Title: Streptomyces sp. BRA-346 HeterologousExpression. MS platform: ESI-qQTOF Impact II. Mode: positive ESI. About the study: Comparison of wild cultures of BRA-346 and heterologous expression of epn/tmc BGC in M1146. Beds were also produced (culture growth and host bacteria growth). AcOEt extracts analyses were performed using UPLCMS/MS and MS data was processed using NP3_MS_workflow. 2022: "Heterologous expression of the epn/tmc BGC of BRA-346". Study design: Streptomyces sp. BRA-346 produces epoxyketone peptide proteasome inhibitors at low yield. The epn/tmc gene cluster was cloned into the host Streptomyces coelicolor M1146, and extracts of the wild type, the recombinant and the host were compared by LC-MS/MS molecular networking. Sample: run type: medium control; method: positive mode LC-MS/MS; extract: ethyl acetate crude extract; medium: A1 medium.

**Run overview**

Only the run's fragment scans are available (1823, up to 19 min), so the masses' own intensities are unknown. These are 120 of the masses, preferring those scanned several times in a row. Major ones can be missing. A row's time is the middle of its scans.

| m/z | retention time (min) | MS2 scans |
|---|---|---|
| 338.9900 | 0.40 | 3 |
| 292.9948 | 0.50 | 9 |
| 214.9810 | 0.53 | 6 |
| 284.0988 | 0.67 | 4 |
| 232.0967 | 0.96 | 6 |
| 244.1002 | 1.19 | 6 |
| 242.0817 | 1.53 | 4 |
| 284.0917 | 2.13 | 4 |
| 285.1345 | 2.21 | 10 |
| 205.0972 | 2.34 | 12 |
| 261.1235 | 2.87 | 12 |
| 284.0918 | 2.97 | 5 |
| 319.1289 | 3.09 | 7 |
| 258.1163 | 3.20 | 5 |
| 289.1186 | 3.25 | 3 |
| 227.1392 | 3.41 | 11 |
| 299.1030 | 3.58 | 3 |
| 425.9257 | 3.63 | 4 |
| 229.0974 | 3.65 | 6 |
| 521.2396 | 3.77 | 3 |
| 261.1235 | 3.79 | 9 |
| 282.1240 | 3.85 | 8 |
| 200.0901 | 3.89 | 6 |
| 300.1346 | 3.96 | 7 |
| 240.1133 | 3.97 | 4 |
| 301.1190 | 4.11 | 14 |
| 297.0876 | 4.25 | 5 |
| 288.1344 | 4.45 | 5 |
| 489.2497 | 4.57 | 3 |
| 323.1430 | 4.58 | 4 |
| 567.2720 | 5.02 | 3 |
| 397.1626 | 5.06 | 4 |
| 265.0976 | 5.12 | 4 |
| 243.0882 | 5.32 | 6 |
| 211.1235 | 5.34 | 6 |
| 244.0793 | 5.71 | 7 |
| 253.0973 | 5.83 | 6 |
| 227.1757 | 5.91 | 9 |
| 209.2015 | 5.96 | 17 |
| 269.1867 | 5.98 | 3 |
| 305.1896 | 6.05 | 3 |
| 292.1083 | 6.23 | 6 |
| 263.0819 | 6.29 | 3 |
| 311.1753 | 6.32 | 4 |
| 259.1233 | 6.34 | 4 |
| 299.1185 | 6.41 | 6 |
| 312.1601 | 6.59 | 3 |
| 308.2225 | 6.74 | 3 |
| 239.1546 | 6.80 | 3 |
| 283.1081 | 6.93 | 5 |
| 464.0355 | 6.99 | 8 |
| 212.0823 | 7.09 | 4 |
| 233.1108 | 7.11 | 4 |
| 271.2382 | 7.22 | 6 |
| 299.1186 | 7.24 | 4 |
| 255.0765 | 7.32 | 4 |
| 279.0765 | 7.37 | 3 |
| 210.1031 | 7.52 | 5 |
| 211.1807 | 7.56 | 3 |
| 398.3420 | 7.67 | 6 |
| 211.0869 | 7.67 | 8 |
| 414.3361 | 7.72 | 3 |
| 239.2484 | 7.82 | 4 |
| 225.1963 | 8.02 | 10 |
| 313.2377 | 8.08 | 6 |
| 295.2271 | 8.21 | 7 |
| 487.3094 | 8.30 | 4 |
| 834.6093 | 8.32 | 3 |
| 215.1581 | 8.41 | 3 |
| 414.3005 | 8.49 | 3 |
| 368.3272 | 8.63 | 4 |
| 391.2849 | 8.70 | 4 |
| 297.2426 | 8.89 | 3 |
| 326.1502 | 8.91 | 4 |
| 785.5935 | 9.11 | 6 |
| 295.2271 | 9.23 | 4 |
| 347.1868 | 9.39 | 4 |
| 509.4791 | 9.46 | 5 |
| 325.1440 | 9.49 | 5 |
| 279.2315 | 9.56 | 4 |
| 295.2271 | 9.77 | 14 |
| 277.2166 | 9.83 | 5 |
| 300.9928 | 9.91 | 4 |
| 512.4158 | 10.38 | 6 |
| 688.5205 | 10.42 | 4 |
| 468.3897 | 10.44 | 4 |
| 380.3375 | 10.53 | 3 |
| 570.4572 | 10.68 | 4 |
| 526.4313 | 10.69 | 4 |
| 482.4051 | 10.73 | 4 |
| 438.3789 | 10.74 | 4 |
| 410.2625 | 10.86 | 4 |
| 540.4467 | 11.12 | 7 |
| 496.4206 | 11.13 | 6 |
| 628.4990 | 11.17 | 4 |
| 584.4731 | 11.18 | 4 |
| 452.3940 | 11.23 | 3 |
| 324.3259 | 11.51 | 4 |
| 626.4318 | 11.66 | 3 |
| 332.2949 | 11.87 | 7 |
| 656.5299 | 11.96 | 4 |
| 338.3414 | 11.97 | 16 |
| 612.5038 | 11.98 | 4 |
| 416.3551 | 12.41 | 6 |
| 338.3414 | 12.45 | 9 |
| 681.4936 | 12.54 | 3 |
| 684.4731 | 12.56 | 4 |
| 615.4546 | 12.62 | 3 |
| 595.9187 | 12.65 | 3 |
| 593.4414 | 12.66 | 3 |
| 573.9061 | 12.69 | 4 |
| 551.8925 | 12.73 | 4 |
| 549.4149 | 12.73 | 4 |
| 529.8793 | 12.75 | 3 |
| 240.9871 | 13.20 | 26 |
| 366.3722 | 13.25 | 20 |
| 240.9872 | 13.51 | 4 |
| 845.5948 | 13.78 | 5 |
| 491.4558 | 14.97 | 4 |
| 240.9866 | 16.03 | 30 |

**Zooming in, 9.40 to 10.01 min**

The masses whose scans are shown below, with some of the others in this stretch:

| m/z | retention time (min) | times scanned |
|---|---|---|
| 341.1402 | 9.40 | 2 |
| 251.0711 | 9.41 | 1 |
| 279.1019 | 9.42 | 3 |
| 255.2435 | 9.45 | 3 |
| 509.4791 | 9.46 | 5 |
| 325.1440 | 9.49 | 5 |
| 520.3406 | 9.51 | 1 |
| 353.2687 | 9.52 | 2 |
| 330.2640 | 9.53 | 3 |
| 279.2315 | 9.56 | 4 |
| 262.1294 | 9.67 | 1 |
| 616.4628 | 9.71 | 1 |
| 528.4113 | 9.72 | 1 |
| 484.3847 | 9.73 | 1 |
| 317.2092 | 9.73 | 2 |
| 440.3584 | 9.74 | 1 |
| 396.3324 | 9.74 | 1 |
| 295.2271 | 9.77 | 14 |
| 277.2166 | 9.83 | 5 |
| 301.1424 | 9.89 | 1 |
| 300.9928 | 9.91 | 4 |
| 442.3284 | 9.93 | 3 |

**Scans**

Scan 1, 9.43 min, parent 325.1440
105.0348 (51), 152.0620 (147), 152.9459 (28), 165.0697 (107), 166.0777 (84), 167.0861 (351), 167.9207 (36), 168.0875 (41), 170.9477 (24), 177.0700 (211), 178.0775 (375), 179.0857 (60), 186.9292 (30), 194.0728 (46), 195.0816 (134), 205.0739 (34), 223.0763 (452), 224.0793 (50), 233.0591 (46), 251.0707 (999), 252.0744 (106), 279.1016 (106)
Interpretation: Ion C20H21O4+, likely [M+H]+ of C20H20O4; structure open. Estimated probability 0.89.
Peak formulas, by exact mass:
m/z 279.1016 C18H15O3+ loss of C2H6O
m/z 251.0707 C16H11O3+ loss of C4H10O
m/z 223.0763 C15H11O2+
m/z 195.0816 C14H11O+
m/z 179.0857 C14H11+
m/z 178.0775 C14H10+•
m/z 177.0700 C14H9+
m/z 167.0861 C13H11+
m/z 165.0697 C13H9+
m/z 152.0620 C12H8+•
m/z 105.0348 C7H5O+

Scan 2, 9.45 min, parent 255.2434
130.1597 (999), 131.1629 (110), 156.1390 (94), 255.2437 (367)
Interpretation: Ion C15H31N2O+, likely [M+H]+ of C15H30N2O; structure open. Estimated probability 0.99. Class: Organic carbonic acids and derivatives.
Possible structures for C15H30N2O [M+H]+ (probability):
1,1-dibutyl-3-cyclohexylurea, CCCCN(CCCC)C(=O)NC1CCCCC1, p=0.32
3-cyclohexyl-1,1-bis(2-methylpropyl)urea, CC(C)CN(CC(C)C)C(=O)NC1CCCCC1, p=0.17
none of these, p=0.51
Peak formulas, by exact mass:
m/z 255.2437 C15H31N2O+ (precursor)
m/z 156.1390 C9H18NO+ loss of C6H13N
m/z 130.1597 C8H20N+

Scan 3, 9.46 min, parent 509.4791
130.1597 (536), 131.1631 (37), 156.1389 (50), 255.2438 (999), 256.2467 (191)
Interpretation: Comes out with scan 2, and together they fit one molecule, C15H30N2O, as [M+H]+ there and [2M+H]+ here. That would make the ion C30H61N4O2+.
Peak formulas, by exact mass:
m/z 255.2438 C15H31N2O+
m/z 156.1389 C9H18NO+
m/z 130.1597 C8H20N+

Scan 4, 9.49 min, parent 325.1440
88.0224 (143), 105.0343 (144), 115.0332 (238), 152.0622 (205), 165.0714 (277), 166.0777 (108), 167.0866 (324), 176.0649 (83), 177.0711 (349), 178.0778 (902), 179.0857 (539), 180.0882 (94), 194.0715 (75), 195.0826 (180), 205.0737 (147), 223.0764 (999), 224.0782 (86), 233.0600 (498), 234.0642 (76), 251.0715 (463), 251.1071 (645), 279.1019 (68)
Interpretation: [M+H]+ of C20H20O4; best candidate, uncertain: diethyl (E)-2,3-diphenylbut-2-enedioate, CCOC(=O)C(=C(C(=O)OCC)c1ccccc1)c1ccccc1. Estimated probability 0.57.
Possible structures for C20H20O4 [M+H]+ (probability):
diethyl (E)-2,3-diphenylbut-2-enedioate, CCOC(=O)C(=C(C(=O)OCC)c1ccccc1)c1ccccc1, p=0.57
none of these, p=0.43
Peak formulas, by exact mass:
m/z 279.1019 C18H15O3+ loss of C2H6O
m/z 251.1071 C17H15O2+ loss of C3H6O2
m/z 251.0715 C16H11O3+ loss of C4H10O
m/z 223.0764 C15H11O2+
m/z 179.0857 C14H11+
m/z 178.0778 C14H10+•
m/z 177.0711 C14H9+
m/z 167.0866 C13H11+
m/z 165.0714 C13H9+
m/z 152.0622 C12H8+•
m/z 105.0343 C7H5O+

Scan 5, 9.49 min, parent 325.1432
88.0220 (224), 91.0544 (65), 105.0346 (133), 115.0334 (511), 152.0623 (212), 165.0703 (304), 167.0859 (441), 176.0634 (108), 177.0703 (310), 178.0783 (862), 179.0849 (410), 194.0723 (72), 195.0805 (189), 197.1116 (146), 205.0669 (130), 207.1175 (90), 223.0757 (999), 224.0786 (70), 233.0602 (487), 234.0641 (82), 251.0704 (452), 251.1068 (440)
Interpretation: [M+H]+ of C20H20O4; best candidate, uncertain: diethyl (E)-2,3-diphenylbut-2-enedioate, CCOC(=O)C(=C(C(=O)OCC)c1ccccc1)c1ccccc1. Estimated probability 0.57.
Possible structures for C20H20O4 [M+H]+ (probability):
diethyl (E)-2,3-diphenylbut-2-enedioate, CCOC(=O)C(=C(C(=O)OCC)c1ccccc1)c1ccccc1, p=0.57
none of these, p=0.43
Peak formulas, by exact mass:
m/z 251.1068 C17H15O2+ loss of C3H6O2
m/z 251.0704 C16H11O3+ loss of C4H10O
m/z 223.0757 C15H11O2+
m/z 207.1175 C16H15+
m/z 195.0805 C14H11O+
m/z 178.0783 C14H10+•
m/z 177.0703 C14H9+
m/z 176.0634 C14H8+•
m/z 167.0859 C13H11+
m/z 165.0703 C13H9+
m/z 152.0623 C12H8+•
m/z 105.0346 C7H5O+
m/z 91.0544 C7H7+

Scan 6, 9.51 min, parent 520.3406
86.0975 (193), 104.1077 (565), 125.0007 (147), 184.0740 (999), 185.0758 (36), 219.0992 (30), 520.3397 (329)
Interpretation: Fragments are those of a lysophosphatidylcholine. Mass fits LPC 18:2, C26H50NO7P, as [M+H]+.
Peak formulas, by exact mass:
m/z 520.3397 C26H51NO7P+ (precursor)
m/z 184.0740 C5H15NO4P+
m/z 125.0007 C2H6O4P+
m/z 104.1077 C5H14NO+
m/z 86.0975 C5H12N+

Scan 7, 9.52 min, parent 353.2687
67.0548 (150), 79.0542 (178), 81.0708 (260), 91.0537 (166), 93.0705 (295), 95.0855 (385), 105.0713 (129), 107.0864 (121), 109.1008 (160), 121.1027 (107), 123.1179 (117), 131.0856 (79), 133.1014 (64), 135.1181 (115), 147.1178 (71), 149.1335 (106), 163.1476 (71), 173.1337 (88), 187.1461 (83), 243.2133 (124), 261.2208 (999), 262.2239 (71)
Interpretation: Ion formula C21H37O4+; adduct and structure open. Estimated probability 1.00. Class: Fatty Acyls.
Peak formulas, by exact mass:
m/z 173.1337 C13H17+
m/z 149.1335 C11H17+
m/z 147.1178 C11H15+
m/z 135.1181 C10H15+
m/z 133.1014 C10H13+
m/z 131.0856 C10H11+
m/z 123.1179 C9H15+
m/z 121.1027 C9H13+
m/z 109.1008 C8H13+
m/z 107.0864 C8H11+
m/z 105.0713 C8H9+
m/z 95.0855 C7H11+
m/z 93.0705 C7H9+
m/z 91.0537 C7H7+
m/z 81.0708 C6H9+
m/z 79.0542 C6H7+
m/z 67.0548 C5H7+

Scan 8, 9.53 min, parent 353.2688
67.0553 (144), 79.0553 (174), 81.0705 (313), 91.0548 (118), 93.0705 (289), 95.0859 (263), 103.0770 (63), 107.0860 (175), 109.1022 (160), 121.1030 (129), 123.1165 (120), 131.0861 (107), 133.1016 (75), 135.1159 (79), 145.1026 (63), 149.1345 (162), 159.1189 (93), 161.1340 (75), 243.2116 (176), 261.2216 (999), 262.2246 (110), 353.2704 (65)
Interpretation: Ion formula C21H37O4+; adduct and structure open. Estimated probability 1.00. Class: Fatty Acyls.
Peak formulas, by exact mass:
m/z 353.2704 C21H37O4+ (precursor)
m/z 261.2216 C18H29O+ loss of C3H8O3
m/z 243.2116 C18H27+
m/z 161.1340 C12H17+
m/z 145.1026 C11H13+
m/z 133.1016 C10H13+
m/z 131.0861 C10H11+
m/z 123.1165 C9H15+
m/z 109.1022 C8H13+
m/z 107.0860 C8H11+
m/z 95.0859 C7H11+
m/z 93.0705 C7H9+
m/z 91.0548 C7H7+
m/z 81.0705 C6H9+
m/z 79.0553 C6H7+
m/z 67.0553 C5H7+

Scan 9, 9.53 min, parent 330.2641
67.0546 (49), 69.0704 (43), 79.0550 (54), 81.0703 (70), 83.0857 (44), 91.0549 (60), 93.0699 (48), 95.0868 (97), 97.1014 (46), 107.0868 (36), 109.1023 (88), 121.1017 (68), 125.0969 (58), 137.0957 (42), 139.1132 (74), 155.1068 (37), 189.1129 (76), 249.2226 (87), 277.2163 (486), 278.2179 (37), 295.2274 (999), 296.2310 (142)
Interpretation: Ion C18H36NO4+, likely [M+NH4]+ of C18H32O4; structure open. Estimated probability 0.96.
Possible structures for C18H32O4 [M+NH4]+ (probability):
10,13-dioxooctadecanoic acid, CCCCCC(=O)CCC(=O)CCCCCCCCC(=O)O, p=0.32
CCCCCC1OC1CC1OC1CCCCCCCC(=O)O, p=0.06
none of these, p=0.62
Peak formulas, by exact mass:
m/z 295.2274 C18H31O3+ loss of H2O + NH3
m/z 277.2163 C18H29O2+ loss of 2 H2O + NH3
m/z 249.2226 C17H29O+
m/z 189.1129 C9H17O4+
m/z 139.1132 C9H15O+
m/z 125.0969 C8H13O+
m/z 121.1017 C9H13+
m/z 109.1023 C8H13+
m/z 97.1014 C7H13+
m/z 95.0868 C7H11+
m/z 93.0699 C7H9+
m/z 91.0549 C7H7+
m/z 83.0857 C6H11+
m/z 81.0703 C6H9+
m/z 79.0550 C6H7+
m/z 69.0704 C5H9+
m/z 67.0546 C5H7+

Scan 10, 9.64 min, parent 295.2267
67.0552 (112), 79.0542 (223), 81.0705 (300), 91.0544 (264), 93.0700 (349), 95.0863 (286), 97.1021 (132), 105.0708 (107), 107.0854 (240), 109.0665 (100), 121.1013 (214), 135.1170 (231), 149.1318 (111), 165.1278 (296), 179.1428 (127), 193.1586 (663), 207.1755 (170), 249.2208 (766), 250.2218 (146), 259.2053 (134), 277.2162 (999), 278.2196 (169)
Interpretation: Ion C18H31O3+, likely [M+H]+ of C18H30O3; structure open. Estimated probability 0.86.
Peak formulas, by exact mass:
m/z 277.2162 C18H29O2+ loss of H2O
m/z 207.1755 C14H23O+ loss of C4H8O2
m/z 193.1586 C13H21O+
m/z 165.1278 C11H17O+
m/z 135.1170 C10H15+
m/z 121.1013 C9H13+
m/z 107.0854 C8H11+
m/z 105.0708 C8H9+
m/z 97.1021 C7H13+
m/z 95.0863 C7H11+
m/z 93.0700 C7H9+
m/z 91.0544 C7H7+
m/z 81.0705 C6H9+
m/z 79.0542 C6H7+
m/z 67.0552 C5H7+

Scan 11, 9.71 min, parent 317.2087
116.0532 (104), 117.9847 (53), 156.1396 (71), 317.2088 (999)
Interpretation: Appears at about the same time as scan 10, and together they fit one molecule, C18H30O3, as [M+H]+ there and [M+Na]+ here. That would make the ion C18H30NaO3+.

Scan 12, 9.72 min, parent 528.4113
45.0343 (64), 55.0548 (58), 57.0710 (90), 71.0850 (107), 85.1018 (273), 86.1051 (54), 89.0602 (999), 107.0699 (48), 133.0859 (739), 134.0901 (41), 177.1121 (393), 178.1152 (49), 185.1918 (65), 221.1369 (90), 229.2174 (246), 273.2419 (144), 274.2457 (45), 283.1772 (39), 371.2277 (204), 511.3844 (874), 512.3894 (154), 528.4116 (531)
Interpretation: Tentatively CCCCCCCCCCOCCOCCOCCOCCOCCOCCOCCOCCO or a related isomer (C26H54O9, [M+NH4]+). Estimated probability 0.59. Class: Organooxygen compounds.
Peak formulas, by exact mass:
m/z 528.4116 C26H58NO9+ (precursor)
m/z 511.3844 C26H55O9+ loss of NH3
m/z 371.2277 C16H35O9+
m/z 229.2174 C14H29O2+
m/z 177.1121 C8H17O4+
m/z 133.0859 C6H13O3+
m/z 107.0699 C4H11O3+
m/z 89.0602 C4H9O2+
m/z 85.1018 C6H13+
m/z 71.0850 C5H11+
m/z 57.0710 C4H9+
m/z 55.0548 C4H7+
m/z 45.0343 C2H5O+

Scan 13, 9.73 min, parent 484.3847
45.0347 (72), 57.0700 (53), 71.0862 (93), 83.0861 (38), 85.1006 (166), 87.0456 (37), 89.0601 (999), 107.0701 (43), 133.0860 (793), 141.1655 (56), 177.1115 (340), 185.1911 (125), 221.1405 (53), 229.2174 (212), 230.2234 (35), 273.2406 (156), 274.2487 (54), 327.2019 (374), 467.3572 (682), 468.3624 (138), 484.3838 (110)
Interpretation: Tentatively CCCCCCCCCCOCCOCCOCCOCCOCCOCCOCCO or a related isomer (C24H50O8, [M+NH4]+). Estimated probability 0.65. Class: Organooxygen compounds.
Peak formulas, by exact mass:
m/z 484.3838 C24H54NO8+ (precursor)
m/z 327.2019 C14H31O8+
m/z 229.2174 C14H29O2+
m/z 185.1911 C12H25O+
m/z 133.0860 C6H13O3+
m/z 107.0701 C4H11O3+
m/z 89.0601 C4H9O2+
m/z 85.1006 C6H13+
m/z 71.0862 C5H11+
m/z 57.0700 C4H9+

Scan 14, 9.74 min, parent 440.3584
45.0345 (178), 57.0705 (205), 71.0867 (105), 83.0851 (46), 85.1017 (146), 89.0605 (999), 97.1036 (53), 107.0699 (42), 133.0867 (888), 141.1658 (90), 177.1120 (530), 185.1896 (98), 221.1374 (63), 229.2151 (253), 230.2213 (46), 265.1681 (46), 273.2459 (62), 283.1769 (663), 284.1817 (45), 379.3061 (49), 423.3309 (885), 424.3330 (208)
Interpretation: Best ion formula, uncertain: C22H50NO7+. The call may need more than this one scan. Estimated probability 0.74.
Possible structures for C22H46O7 [M+NH4]+ (probability):
CCCCCCCCCCOCCOCCOCCOCCOCCOCCO, p=0.30
CC(C)CCCCCCCOCCOCCOCCOCCOCCOCCO, p=0.03
none of these, p=0.67
Peak formulas, by exact mass:
m/z 379.3061 C20H43O6+ loss of C2H7NO
m/z 283.1769 C12H27O7+
m/z 177.1120 C8H17O4+
m/z 133.0867 C6H13O3+
m/z 107.0699 C4H11O3+
m/z 89.0605 C4H9O2+
m/z 85.1017 C6H13+
m/z 83.0851 C6H11+
m/z 71.0867 C5H11+
m/z 57.0705 C4H9+
m/z 45.0345 C2H5O+

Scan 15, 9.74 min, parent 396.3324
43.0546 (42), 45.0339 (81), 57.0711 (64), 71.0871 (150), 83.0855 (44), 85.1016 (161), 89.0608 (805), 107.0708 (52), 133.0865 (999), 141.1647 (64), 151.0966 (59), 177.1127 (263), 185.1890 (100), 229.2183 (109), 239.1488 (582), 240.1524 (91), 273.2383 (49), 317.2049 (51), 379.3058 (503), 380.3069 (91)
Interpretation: Tentatively 2-[2-[2-[2-(2-decoxyethoxy)ethoxy]ethoxy]ethoxy]ethanol, CCCCCCCCCCOCCOCCOCCOCCOCCO or a related isomer (C20H42O6, [M+NH4]+). Estimated probability 0.51. Class: Organooxygen compounds.
Peak formulas, by exact mass:
m/z 379.3058 C20H43O6+ loss of NH3
m/z 177.1127 C8H17O4+
m/z 151.0966 C6H15O4+
m/z 141.1647 C10H21+
m/z 133.0865 C6H13O3+
m/z 107.0708 C4H11O3+
m/z 89.0608 C4H9O2+
m/z 85.1016 C6H13+
m/z 83.0855 C6H11+
m/z 57.0711 C4H9+
m/z 45.0339 C2H5O+
m/z 43.0546 C3H7+

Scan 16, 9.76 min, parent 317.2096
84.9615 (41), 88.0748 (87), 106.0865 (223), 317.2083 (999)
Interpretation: Elutes with scan 10, and the two masses fit one molecule, C18H30O3, as [M+H]+ there and [M+Na]+ here. That would make the ion C18H30NaO3+.

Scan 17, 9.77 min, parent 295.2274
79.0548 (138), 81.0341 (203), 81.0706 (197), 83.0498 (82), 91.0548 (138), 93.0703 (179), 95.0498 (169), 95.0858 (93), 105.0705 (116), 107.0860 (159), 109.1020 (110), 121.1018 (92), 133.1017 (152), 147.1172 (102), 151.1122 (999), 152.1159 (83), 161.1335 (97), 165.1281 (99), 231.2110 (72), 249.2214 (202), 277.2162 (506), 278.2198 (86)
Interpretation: Ion C18H31O3+, likely [M+H]+ of C18H30O3; structure open. Estimated probability 0.97. Class: Fatty Acyls.
Peak formulas, by exact mass:
m/z 277.2162 C18H29O2+ loss of H2O
m/z 249.2214 C17H29O+ loss of CH2O2
m/z 231.2110 C17H27+ loss of CH2O2 + H2O
m/z 165.1281 C11H17O+
m/z 161.1335 C12H17+
m/z 151.1122 C10H15O+
m/z 147.1172 C11H15+
m/z 133.1017 C10H13+
m/z 121.1018 C9H13+
m/z 109.1020 C8H13+
m/z 107.0860 C8H11+
m/z 105.0705 C8H9+
m/z 95.0858 C7H11+
m/z 95.0498 C6H7O+
m/z 93.0703 C7H9+
m/z 91.0548 C7H7+
m/z 83.0498 C5H7O+
m/z 81.0706 C6H9+
m/z 81.0341 C5H5O+
m/z 79.0548 C6H7+

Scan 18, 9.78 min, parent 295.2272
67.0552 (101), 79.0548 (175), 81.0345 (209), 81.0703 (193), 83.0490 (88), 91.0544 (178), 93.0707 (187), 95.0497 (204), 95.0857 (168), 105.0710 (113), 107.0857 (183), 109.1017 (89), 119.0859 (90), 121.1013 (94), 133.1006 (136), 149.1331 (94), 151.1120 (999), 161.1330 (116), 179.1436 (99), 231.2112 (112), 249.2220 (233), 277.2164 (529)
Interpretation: Probably FA 18:3;O, C18H30O3, as [M+H]+. Estimated probability 0.72.
Peak formulas, by exact mass:
m/z 277.2164 C18H29O2+ loss of H2O
m/z 249.2220 C17H29O+ loss of CH2O2
m/z 231.2112 C17H27+ loss of CH2O2 + H2O
m/z 179.1436 C12H19O+
m/z 161.1330 C12H17+
m/z 151.1120 C10H15O+
m/z 149.1331 C11H17+
m/z 121.1013 C9H13+
m/z 119.0859 C9H11+
m/z 109.1017 C8H13+
m/z 107.0857 C8H11+
m/z 105.0710 C8H9+
m/z 95.0857 C7H11+
m/z 95.0497 C6H7O+
m/z 93.0707 C7H9+
m/z 91.0544 C7H7+
m/z 83.0490 C5H7O+
m/z 81.0703 C6H9+
m/z 81.0345 C5H5O+
m/z 79.0548 C6H7+
m/z 67.0552 C5H7+

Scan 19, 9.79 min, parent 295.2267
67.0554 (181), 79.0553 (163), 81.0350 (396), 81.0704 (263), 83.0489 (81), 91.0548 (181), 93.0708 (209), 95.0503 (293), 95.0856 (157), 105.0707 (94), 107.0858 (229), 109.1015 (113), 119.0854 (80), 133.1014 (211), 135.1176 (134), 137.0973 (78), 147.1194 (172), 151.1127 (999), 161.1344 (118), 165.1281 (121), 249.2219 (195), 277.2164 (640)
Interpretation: Probably FA 18:3;O, C18H30O3, as [M+H]+. Estimated probability 0.71.
Peak formulas, by exact mass:
m/z 277.2164 C18H29O2+ loss of H2O
m/z 249.2219 C17H29O+ loss of CH2O2
m/z 165.1281 C11H17O+
m/z 151.1127 C10H15O+
m/z 137.0973 C9H13O+
m/z 135.1176 C10H15+
m/z 133.1014 C10H13+
m/z 119.0854 C9H11+
m/z 109.1015 C8H13+
m/z 107.0858 C8H11+
m/z 105.0707 C8H9+
m/z 95.0856 C7H11+
m/z 95.0503 C6H7O+
m/z 93.0708 C7H9+
m/z 91.0548 C7H7+
m/z 83.0489 C5H7O+
m/z 81.0704 C6H9+
m/z 79.0553 C6H7+
m/z 67.0554 C5H7+

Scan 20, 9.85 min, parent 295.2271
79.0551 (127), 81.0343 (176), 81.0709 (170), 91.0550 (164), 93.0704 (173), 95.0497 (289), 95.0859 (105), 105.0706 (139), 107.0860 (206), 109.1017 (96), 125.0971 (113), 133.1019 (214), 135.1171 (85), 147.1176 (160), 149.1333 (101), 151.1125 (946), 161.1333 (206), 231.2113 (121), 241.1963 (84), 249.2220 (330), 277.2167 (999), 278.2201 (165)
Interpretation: Ion C18H31O3+, likely [M+H]+ of C18H30O3; structure open. Estimated probability 0.97. Class: Fatty Acyls.
Peak formulas, by exact mass:
m/z 277.2167 C18H29O2+ loss of H2O
m/z 249.2220 C17H29O+ loss of CH2O2
m/z 241.1963 C18H25+ loss of 3 H2O
m/z 231.2113 C17H27+ loss of CH2O2 + H2O
m/z 161.1333 C12H17+
m/z 151.1125 C10H15O+
m/z 149.1333 C11H17+
m/z 147.1176 C11H15+
m/z 135.1171 C10H15+
m/z 133.1019 C10H13+
m/z 125.0971 C8H13O+
m/z 109.1017 C8H13+
m/z 107.0860 C8H11+
m/z 105.0706 C8H9+
m/z 95.0859 C7H11+
m/z 95.0497 C6H7O+
m/z 93.0704 C7H9+
m/z 91.0550 C7H7+
m/z 81.0709 C6H9+
m/z 81.0343 C5H5O+
m/z 79.0551 C6H7+

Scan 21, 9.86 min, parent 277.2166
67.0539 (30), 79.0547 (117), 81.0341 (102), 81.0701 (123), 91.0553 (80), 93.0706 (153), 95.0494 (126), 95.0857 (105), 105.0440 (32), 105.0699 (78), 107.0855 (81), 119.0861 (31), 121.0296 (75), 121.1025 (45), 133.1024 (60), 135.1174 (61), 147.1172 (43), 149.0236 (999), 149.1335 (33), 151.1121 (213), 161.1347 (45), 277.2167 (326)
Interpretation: Comes out with scan 18, and the two masses fit one molecule, C18H30O3, as [M+H]+ there and [M+H-H2O]+ here. That would make the ion C18H29O2+.

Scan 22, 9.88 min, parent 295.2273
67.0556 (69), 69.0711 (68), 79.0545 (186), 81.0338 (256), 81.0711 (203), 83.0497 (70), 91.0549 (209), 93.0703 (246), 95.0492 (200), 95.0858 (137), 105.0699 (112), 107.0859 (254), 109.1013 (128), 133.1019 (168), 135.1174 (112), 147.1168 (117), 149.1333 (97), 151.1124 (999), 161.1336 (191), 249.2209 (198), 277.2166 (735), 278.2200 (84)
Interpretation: Probably FA 18:3;O, C18H30O3, as [M+H]+. Estimated probability 0.71.
Peak formulas, by exact mass:
m/z 277.2166 C18H29O2+ loss of H2O
m/z 161.1336 C12H17+
m/z 151.1124 C10H15O+
m/z 149.1333 C11H17+
m/z 147.1168 C11H15+
m/z 135.1174 C10H15+
m/z 133.1019 C10H13+
m/z 109.1013 C8H13+
m/z 107.0859 C8H11+
m/z 105.0699 C8H9+
m/z 95.0858 C7H11+
m/z 95.0492 C6H7O+
m/z 93.0703 C7H9+
m/z 91.0549 C7H7+
m/z 83.0497 C5H7O+
m/z 81.0711 C6H9+
m/z 81.0338 C5H5O+
m/z 79.0545 C6H7+
m/z 69.0711 C5H9+

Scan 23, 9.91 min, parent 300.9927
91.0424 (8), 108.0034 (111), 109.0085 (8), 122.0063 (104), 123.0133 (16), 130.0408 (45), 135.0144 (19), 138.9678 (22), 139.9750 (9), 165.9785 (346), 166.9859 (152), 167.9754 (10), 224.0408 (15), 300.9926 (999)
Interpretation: Ion C14H9N2S3+, likely [M+H]+ of C14H8N2S3; structure open. Estimated probability 0.88.
Possible structures for C14H8N2S3 [M+H]+ (probability):
2-(1,3-benzothiazol-2-ylsulfanyl)-1,3-benzothiazole, c1ccc2sc(Sc3nc4ccccc4s3)nc2c1, p=0.34
1-isothiocyanato-4-(4-isothiocyanatophenyl)sulfanylbenzene, S=C=Nc1ccc(Sc2ccc(N=C=S)cc2)cc1, p=0.06
none of these, p=0.60
Peak formulas, by exact mass:
m/z 300.9926 C14H9N2S3+ (precursor)
m/z 166.9859 C7H5NS2+•
m/z 165.9785 C7H4NS2+
m/z 122.0063 C6H4NS+
m/z 108.0034 C6H4S+•

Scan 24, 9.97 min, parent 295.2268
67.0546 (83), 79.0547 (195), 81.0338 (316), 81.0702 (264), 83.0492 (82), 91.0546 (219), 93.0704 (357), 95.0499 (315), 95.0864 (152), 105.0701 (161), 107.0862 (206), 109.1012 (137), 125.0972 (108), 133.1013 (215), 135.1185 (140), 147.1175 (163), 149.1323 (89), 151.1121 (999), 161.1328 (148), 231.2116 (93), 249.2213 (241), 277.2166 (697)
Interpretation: Probably FA 18:3;O, C18H30O3, as [M+H]+. Estimated probability 0.71.
Peak formulas, by exact mass:
m/z 277.2166 C18H29O2+ loss of H2O
m/z 249.2213 C17H29O+ loss of CH2O2
m/z 231.2116 C17H27+ loss of CH2O2 + H2O
m/z 161.1328 C12H17+
m/z 151.1121 C10H15O+
m/z 149.1323 C11H17+
m/z 147.1175 C11H15+
m/z 133.1013 C10H13+
m/z 125.0972 C8H13O+
m/z 109.1012 C8H13+
m/z 107.0862 C8H11+
m/z 105.0701 C8H9+
m/z 95.0864 C7H11+
m/z 95.0499 C6H7O+
m/z 93.0704 C7H9+
m/z 91.0546 C7H7+
m/z 83.0492 C5H7O+
m/z 81.0702 C6H9+
m/z 81.0338 C5H5O+
m/z 79.0547 C6H7+
m/z 67.0546 C5H7+

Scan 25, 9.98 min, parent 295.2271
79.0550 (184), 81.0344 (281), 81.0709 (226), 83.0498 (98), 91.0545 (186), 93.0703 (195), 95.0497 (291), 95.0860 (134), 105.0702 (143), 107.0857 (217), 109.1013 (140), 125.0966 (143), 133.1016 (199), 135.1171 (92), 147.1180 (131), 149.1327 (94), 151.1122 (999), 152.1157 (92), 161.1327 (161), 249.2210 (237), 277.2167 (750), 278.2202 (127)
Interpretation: Probably FA 18:3;O, C18H30O3, as [M+H]+. Estimated probability 0.72.
Peak formulas, by exact mass:
m/z 277.2167 C18H29O2+ loss of H2O
m/z 161.1327 C12H17+
m/z 151.1122 C10H15O+
m/z 149.1327 C11H17+
m/z 147.1180 C11H15+
m/z 135.1171 C10H15+
m/z 133.1016 C10H13+
m/z 125.0966 C8H13O+
m/z 109.1013 C8H13+
m/z 107.0857 C8H11+
m/z 105.0702 C8H9+
m/z 95.0860 C7H11+
m/z 95.0497 C6H7O+
m/z 93.0703 C7H9+
m/z 91.0545 C7H7+
m/z 83.0498 C5H7O+
m/z 81.0709 C6H9+
m/z 81.0344 C5H5O+
m/z 79.0550 C6H7+

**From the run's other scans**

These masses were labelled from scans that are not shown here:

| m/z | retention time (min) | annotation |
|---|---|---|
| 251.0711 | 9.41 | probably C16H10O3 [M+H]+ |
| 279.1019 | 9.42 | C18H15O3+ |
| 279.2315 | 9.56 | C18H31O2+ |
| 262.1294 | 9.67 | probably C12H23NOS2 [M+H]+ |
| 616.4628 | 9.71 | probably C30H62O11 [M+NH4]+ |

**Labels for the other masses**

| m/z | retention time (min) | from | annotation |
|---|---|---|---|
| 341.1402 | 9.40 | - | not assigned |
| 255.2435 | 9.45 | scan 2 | probably C15H30N2O [M+H]+ |
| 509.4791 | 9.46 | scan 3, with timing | probably [2M+H]+ of the molecule that gives 255.2435 (C15H30N2O) |
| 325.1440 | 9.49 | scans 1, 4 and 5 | tentatively diethyl (E)-2,3-diphenylbut-2-enedioate, C20H20O4 [M+H]+ |
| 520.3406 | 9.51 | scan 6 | LPC 18:2, C26H50NO7P [M+H]+ |
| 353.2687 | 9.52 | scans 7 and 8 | C21H37O4+ |
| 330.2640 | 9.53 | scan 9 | probably C18H32O4 [M+NH4]+ |
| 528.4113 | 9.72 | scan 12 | tentatively CCCCCCCCCCOCCOCCOCCOCCOCCOCCOCCOCCO or an isomer, C26H54O9 [M+NH4]+, usually a lab contaminant |
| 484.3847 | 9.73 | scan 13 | tentatively CCCCCCCCCCOCCOCCOCCOCCOCCOCCOCCO or an isomer, C24H50O8 [M+NH4]+, usually a lab contaminant |
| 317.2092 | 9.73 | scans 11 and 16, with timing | probably [M+Na]+ of the molecule that gives 295.2271 (likely FA 18:3;O) |
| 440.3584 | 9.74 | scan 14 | tentatively C22H50NO7+ |
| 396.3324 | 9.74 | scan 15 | tentatively 2-[2-[2-[2-(2-decoxyethoxy)ethoxy]ethoxy]ethoxy]ethanol or an isomer, C20H42O6 [M+NH4]+, usually a lab contaminant |
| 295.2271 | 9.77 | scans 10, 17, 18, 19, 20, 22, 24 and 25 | likely FA 18:3;O, C18H30O3 [M+H]+ |
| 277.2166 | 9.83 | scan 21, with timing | probably [M+H-H2O]+ of the molecule that gives 295.2271 (likely FA 18:3;O) |
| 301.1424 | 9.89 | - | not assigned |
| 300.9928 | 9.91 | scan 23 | probably C14H8N2S3 [M+H]+ |
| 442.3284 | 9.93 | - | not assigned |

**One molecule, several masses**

- At 9.45 min, 2 masses probably come from one molecule, C15H30N2O: 255.2435 [M+H]+ and 509.4791 [2M+H]+.
- At 9.77 min, 3 masses probably come from one molecule, likely FA 18:3;O (C18H30O3): 295.2271 [M+H]+, 317.2092 [M+Na]+ and 277.2166 [M+H-H2O]+.